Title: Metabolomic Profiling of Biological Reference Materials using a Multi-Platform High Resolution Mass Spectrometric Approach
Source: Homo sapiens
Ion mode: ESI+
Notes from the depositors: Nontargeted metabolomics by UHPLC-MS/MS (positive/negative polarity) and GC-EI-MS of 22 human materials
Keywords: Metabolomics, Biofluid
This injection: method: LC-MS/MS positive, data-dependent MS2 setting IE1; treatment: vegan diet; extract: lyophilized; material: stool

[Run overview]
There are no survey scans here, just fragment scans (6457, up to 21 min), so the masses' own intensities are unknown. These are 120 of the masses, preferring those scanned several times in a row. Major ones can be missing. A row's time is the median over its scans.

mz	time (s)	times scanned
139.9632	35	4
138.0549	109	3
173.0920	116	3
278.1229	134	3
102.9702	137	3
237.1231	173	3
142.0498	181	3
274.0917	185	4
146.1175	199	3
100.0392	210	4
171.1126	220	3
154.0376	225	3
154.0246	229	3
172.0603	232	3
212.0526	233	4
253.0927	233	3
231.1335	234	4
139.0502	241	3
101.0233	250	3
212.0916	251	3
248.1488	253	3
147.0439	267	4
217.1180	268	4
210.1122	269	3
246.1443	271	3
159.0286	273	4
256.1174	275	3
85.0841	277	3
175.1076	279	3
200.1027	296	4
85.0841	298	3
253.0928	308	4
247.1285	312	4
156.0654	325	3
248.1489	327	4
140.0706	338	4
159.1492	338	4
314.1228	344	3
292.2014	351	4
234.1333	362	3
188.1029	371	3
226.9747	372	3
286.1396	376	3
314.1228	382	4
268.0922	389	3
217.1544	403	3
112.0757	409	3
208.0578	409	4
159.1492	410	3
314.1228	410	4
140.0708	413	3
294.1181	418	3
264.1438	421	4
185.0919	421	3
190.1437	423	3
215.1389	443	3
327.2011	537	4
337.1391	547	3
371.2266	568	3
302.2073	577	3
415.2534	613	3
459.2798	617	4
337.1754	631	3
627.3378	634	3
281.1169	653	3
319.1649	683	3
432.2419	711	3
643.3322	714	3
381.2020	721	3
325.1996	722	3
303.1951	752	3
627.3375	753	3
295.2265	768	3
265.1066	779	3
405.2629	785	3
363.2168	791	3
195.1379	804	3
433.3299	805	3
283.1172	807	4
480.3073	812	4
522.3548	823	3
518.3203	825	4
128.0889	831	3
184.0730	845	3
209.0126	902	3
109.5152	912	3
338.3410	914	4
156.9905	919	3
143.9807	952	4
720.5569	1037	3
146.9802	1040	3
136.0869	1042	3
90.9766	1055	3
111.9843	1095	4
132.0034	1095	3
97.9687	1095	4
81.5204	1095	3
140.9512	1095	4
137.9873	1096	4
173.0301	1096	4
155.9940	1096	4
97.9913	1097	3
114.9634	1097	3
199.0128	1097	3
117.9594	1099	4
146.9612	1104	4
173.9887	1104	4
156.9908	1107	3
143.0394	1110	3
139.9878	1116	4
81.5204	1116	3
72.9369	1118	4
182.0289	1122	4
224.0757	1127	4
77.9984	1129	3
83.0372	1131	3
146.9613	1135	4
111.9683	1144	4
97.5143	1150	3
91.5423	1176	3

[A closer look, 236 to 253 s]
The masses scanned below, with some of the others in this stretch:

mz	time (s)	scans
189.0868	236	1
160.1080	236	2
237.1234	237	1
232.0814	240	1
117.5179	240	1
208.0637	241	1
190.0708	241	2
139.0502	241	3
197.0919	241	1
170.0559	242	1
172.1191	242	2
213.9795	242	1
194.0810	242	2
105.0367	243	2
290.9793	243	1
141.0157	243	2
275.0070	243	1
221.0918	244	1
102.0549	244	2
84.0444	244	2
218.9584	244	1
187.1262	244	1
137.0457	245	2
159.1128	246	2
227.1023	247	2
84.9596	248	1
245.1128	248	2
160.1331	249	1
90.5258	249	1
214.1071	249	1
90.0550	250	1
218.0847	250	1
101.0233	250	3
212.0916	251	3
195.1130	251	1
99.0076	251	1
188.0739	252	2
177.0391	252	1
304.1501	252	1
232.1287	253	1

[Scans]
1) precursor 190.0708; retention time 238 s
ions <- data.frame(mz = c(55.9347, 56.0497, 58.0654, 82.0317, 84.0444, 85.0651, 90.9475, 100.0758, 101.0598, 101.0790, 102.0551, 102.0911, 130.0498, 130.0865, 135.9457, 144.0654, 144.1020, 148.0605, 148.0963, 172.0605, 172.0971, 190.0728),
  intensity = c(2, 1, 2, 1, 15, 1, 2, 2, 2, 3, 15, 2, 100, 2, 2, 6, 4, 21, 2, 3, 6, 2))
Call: Level 2: N-acetyl-dl-glutamic acid | C7H11NO5 | [M+H]+ | CC(=O)NC(CCC(=O)O)C(=O)O.
Peaks: 84.0444 C4H6NO+ (loss of C3H6O4); 102.0551 C4H8NO2+ (loss of C3H4O3); 130.0498 C5H8NO3+ from *CC(NC(C)=O)C(=O)O; 144.0654 C6H10NO3+ (loss of CH2O2); 148.0605 C5H10NO4+ (loss of C2H2O); 172.0605 C7H10NO4+ (loss of H2O); 190.0728 precursor

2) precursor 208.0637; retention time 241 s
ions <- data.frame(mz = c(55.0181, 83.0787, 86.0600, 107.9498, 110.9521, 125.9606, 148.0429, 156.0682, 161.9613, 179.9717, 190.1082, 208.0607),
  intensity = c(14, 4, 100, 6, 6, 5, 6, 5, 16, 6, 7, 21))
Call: C7H14NO4S+; most likely C7H13NO4S as [M+H]+. No structure assigned.
Peaks: 55.0181 C3H3O+ (loss of C4H11NO3S); 86.0600 C4H8NO+ (loss of C3H6O3S); 148.0429 C5H10NO2S+ (loss of C2H4O2)

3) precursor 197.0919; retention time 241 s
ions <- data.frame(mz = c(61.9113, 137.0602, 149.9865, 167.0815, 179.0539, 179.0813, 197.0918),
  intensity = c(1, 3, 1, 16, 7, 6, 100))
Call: C9H13N2O3+; most likely C9H12N2O3 as [M+H]+. No structure assigned.
Peaks: 137.0602 C8H9O2+ (loss of CH4N2O); 167.0815 C8H11N2O2+ (loss of CH2O); 179.0813 C9H11N2O2+ (loss of H2O); 197.0918 precursor

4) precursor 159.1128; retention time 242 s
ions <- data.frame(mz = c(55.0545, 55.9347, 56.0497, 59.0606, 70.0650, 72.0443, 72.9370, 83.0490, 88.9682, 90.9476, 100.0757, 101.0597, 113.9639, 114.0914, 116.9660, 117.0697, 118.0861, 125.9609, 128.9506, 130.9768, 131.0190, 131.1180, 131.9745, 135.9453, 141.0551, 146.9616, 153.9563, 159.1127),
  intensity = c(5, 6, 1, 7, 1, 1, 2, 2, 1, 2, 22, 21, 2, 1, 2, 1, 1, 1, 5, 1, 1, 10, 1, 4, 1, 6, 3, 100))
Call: Best ion formula, uncertain: C7H15N2O2+.
Peaks: 55.0545 C4H7+ (loss of C3H8N2O2); 56.0497 C3H6N+ (loss of C4H9NO2); 59.0606 C2H7N2+ (loss of C5H8O2); 72.0443 C3H6NO+ (loss of C4H9NO); 83.0490 C5H7O+ (loss of C2H8N2O); 100.0757 C5H10NO+ (loss of C2H5NO); 101.0597 C5H9O2+ (loss of C2H6N2); 118.0861 C5H12NO2+ (loss of C2H3N); 131.1180 C6H15N2O+ (loss of CO); 159.1127 precursor

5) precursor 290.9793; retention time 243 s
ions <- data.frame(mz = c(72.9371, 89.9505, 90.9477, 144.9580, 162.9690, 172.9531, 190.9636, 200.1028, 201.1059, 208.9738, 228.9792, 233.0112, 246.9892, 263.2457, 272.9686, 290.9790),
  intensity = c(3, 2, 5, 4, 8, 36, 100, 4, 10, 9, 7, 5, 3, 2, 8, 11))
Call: Likely inorganic or metal-containing ion.

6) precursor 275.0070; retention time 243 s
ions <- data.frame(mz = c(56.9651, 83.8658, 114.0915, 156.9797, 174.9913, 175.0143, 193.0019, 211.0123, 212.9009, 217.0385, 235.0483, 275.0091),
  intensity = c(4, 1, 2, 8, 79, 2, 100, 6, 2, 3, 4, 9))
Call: Likely metal adduct ion.

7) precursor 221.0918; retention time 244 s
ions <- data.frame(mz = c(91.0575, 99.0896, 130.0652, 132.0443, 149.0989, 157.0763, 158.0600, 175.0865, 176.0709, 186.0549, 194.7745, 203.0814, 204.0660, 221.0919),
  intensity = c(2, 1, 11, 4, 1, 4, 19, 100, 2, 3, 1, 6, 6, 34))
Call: C11H13N2O3+; most likely C11H12N2O3 as [M+H]+. No structure assigned.
Chance of each structure for C11H12N2O3 [M+H]+: Oxindolylalanine, NC(CC1C(=O)Nc2ccccc21)C(=O)O: 0.38; O=C(O)C1CC2c3ccccc3NOC2N1: 0.04; 2-(3-amino-2-oxo-3,4-dihydro-1H-quinolin-4-yl)acetic acid, NC1C(=O)Nc2ccccc2C1CC(=O)O: 0.04; O=C(O)C1CC2(O)c3ccccc3NC2N1: 0.03; other: 0.51
Peaks: 130.0652 C9H8N+ (loss of C2H5NO3); 132.0443 C8H6NO+ (loss of C3H7NO2); 157.0763 C10H9N2+ (loss of CH2O2 + H2O); 158.0600 C10H8NO+ (loss of CH5NO2); 175.0865 C10H11N2O+ (loss of CH2O2); 203.0814 C11H11N2O2+ (loss of H2O); 204.0660 C11H10NO3+ (loss of NH3); 221.0919 precursor

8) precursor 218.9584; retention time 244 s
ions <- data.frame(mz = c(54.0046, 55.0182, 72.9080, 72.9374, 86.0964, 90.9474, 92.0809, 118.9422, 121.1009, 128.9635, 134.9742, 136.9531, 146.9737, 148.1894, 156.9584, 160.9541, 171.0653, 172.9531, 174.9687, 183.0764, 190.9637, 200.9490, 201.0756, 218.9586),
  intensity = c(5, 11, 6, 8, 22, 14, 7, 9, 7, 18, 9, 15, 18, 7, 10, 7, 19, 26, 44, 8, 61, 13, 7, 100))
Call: Likely inorganic or metal-containing ion.

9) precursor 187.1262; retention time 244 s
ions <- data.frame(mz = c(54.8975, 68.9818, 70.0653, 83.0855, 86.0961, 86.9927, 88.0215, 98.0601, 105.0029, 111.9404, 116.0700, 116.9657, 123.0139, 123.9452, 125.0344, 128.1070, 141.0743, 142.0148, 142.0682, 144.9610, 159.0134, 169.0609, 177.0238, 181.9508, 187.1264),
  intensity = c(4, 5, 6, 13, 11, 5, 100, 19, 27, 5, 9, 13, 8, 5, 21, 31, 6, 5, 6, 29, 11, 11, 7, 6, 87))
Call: Best ion formula, uncertain: C9H19N2S+.

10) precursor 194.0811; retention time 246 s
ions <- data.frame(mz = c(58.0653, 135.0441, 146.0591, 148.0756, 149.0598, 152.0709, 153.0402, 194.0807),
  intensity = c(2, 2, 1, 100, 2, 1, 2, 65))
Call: The ion is C10H12NO3+.
Peaks: 148.0756 C9H10NO+ (loss of CH2O2); 194.0807 precursor

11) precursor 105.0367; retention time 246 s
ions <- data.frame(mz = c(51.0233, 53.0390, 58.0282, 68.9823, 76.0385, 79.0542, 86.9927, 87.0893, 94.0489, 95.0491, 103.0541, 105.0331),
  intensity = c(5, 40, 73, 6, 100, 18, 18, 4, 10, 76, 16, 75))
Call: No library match. No confident formula.

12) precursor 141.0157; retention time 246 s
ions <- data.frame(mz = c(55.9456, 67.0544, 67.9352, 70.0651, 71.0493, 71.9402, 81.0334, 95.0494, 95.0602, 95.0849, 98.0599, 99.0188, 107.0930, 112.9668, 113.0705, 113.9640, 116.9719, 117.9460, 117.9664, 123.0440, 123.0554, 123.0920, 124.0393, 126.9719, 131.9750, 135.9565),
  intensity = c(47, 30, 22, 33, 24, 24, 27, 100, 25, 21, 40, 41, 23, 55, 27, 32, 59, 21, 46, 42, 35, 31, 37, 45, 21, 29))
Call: Likely inorganic or metal-containing ion. A better scan would help confirm this.

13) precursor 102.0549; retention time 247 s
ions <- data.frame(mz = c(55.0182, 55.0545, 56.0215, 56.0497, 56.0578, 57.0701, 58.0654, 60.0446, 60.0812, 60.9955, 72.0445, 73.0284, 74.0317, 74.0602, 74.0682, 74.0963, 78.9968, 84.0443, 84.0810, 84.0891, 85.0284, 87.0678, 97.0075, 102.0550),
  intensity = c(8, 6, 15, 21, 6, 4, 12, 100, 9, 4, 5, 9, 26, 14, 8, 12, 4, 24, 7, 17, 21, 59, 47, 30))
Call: The ion is C4H8NO2+. Possibly formed in the source.
Peaks: 55.0182 C3H3O+ (loss of CH5NO); 56.0497 C3H6N+ (loss of CH2O2); 58.0654 C3H8N+ (loss of CO2); 60.0446 C2H6NO+ (loss of C2H2O); 72.0445 C3H6NO+ (loss of CH2O); 73.0284 C3H5O2+ (loss of CH3N); 74.0602 C3H8NO+ (loss of CO); 84.0443 C4H6NO+ (loss of H2O); 85.0284 C4H5O2+ (loss of NH3); 102.0550 precursor

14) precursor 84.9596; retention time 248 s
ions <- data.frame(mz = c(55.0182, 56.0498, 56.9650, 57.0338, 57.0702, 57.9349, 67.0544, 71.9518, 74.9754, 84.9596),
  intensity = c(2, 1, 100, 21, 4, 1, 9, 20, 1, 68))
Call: Likely inorganic or metal-containing ion.

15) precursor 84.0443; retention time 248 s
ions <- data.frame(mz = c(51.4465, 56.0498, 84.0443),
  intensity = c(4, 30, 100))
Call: C4H6NO+; most likely C4H5NO as [M+H]+. No structure assigned. A better scan would help confirm this.
Peaks: 56.0498 C3H6N+ (loss of CO); 84.0443 precursor

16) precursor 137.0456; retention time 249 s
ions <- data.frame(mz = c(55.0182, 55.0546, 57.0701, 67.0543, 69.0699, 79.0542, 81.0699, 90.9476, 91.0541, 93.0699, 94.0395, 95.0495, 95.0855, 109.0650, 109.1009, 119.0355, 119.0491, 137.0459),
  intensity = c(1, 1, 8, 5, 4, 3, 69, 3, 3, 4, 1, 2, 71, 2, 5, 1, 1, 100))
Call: C5H5N4O+; most likely C5H4N4O as [M+H]+. No structure assigned. Some main peaks are unassigned, so the spectrum may be mixed.

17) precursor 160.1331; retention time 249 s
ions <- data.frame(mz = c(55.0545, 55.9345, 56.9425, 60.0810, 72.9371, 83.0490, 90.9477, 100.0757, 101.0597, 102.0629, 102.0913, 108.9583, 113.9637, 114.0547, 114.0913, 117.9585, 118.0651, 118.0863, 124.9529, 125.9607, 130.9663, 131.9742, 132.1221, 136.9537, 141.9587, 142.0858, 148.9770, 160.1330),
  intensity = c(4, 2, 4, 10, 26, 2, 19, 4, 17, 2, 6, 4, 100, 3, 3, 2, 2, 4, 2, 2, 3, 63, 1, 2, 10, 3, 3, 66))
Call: Best ion formula, uncertain: C8H18NO2+. Some main peaks are unassigned, so the spectrum may be mixed.

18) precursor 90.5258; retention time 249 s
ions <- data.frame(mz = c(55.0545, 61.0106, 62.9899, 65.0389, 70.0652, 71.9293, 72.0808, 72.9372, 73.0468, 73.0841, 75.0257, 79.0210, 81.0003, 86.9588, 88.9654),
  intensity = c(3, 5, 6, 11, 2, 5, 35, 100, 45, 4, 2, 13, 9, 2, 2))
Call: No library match. No confident formula.

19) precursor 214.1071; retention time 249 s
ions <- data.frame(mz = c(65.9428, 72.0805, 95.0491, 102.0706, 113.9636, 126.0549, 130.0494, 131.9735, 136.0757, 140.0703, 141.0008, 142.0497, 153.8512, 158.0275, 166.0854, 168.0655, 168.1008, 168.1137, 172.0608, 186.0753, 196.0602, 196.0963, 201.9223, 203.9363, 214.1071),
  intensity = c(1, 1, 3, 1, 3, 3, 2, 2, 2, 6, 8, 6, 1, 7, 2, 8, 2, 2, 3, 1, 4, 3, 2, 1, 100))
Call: Best ion formula, uncertain: C10H16NO4+.
Peaks: 72.0805 C4H10N+ (loss of C6H6O4); 95.0491 C6H7O+ (loss of C4H9NO3); 126.0549 C6H8NO2+ (loss of C4H8O2); 130.0494 C5H8NO3+ (loss of C5H8O); 136.0757 C8H10NO+ (loss of C2H6O3); 140.0703 C7H10NO2+ (loss of C3H6O2); 142.0497 C6H8NO3+ (loss of C4H8O); 166.0854 C9H12NO2+ (loss of CH4O2); 168.0655 C8H10NO3+ (loss of C2H6O); 172.0608 C7H10NO4+ (loss of C3H6); 186.0753 C8H12NO4+ (loss of C2H4); 196.0963 C10H14NO3+ (loss of H2O); 214.1071 precursor

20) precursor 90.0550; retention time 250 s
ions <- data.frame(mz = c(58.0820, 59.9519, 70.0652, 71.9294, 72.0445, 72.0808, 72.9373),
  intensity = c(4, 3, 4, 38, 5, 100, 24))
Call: Best ion formula, uncertain: C3H8NO2+. Some main peaks are unassigned, so the spectrum may be mixed.

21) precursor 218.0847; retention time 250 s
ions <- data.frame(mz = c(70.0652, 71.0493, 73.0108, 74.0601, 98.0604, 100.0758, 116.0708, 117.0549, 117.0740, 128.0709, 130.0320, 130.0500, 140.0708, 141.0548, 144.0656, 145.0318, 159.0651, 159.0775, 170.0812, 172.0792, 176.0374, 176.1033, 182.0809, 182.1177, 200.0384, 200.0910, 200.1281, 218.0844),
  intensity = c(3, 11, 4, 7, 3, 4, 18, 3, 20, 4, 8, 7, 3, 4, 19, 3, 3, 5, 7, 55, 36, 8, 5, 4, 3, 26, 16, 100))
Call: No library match. No confident formula. Neutral losses: C3H6 to 176.0374, CH2O2 to 172.0792, CH4S to 170.0812. Low-mass fragments fit 170.0812 C8H12NO3+, 144.0656 C6H10NO3+, 141.0548 C7H9O3+, 140.0708 C7H10NO2+, 130.0500 C5H8NO3+, 128.0709 C6H10NO2+, 117.0549 C5H9O3+, 116.0708 C5H10NO2+, 100.0758 C5H10NO+, 98.0604 C5H8NO+, 74.0601 C3H8NO+, 71.0493 C4H7O+, 70.0652 C4H8N+.

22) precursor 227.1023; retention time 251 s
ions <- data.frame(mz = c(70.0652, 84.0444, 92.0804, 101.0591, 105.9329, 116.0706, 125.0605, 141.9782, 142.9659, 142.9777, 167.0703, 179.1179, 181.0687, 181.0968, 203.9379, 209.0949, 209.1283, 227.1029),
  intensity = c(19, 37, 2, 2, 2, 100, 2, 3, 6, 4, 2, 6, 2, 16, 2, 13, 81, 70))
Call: Likely PyroGlu-Pro, O=C1CCC(C(=O)N2CCCC2C(=O)O)N1 or a close isomer (C10H14N2O4, [M+H]+).
Chance of each structure: PyroGlu-Pro, O=C1CCC(C(=O)N2CCCC2C(=O)O)N1 as [M+H]+: 0.38; Glu-Pro, NC(CCC(=O)O)C(=O)N1CCCC1C(=O)O as [M+H-H2O]+: 0.06; other: 0.56
Peaks: 70.0652 C4H8N+ (loss of C6H7NO4); 84.0444 C4H6NO+ (loss of C6H9NO3); 116.0706 C5H10NO2+ (loss of C5H5NO2); 181.0968 C9H13N2O2+ (loss of CH2O2); 227.1029 precursor

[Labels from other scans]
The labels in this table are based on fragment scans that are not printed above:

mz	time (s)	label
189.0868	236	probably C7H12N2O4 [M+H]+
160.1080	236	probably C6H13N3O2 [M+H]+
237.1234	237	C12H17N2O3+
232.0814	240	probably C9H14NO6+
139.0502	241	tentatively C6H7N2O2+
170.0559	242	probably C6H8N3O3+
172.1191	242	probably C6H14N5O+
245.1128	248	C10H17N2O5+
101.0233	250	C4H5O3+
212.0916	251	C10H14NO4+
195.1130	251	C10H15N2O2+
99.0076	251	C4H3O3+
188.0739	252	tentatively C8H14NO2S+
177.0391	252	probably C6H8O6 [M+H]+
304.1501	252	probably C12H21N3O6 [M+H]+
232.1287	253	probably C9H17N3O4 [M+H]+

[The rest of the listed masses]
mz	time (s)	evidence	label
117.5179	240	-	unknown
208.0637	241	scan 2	probably C7H13NO4S [M+H]+
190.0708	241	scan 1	putatively N-acetyl-dl-glutamic acid, C7H11NO5 [M+H]+
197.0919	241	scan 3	probably C9H12N2O3 [M+H]+
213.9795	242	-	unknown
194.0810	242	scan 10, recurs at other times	C10H12NO3+ (perhaps background, or a peak's tail)
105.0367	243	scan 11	unknown
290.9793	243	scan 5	probably an inorganic or metal-containing ion
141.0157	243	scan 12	probably an inorganic or metal-containing ion
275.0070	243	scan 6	probably a metal adduct ion
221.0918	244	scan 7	probably C11H12N2O3 [M+H]+
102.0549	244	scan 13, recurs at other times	C4H8NO2+ (perhaps background, or a peak's tail)
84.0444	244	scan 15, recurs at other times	probably C4H5NO [M+H]+ (perhaps background, or a peak's tail)
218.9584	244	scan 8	probably an inorganic or metal-containing ion
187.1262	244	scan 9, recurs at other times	tentatively C9H19N2S+ (perhaps background, or a peak's tail)
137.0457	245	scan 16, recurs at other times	probably C5H4N4O [M+H]+ (the spectrum may be mixed) (perhaps background, or a peak's tail)
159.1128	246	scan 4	tentatively C7H15N2O2+
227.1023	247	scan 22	likely PyroGlu-Pro or an isomer, C10H14N2O4 [M+H]+
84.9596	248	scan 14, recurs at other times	probably an inorganic or metal-containing ion (perhaps background, or a peak's tail)
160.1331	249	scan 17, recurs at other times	tentatively C8H18NO2+ (the spectrum may be mixed) (perhaps background, or a peak's tail)
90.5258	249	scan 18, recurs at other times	unknown (perhaps background, or a peak's tail)
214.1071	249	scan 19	tentatively C10H16NO4+
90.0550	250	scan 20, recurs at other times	tentatively C3H8NO2+ (the spectrum may be mixed) (perhaps background, or a peak's tail)
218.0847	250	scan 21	unknown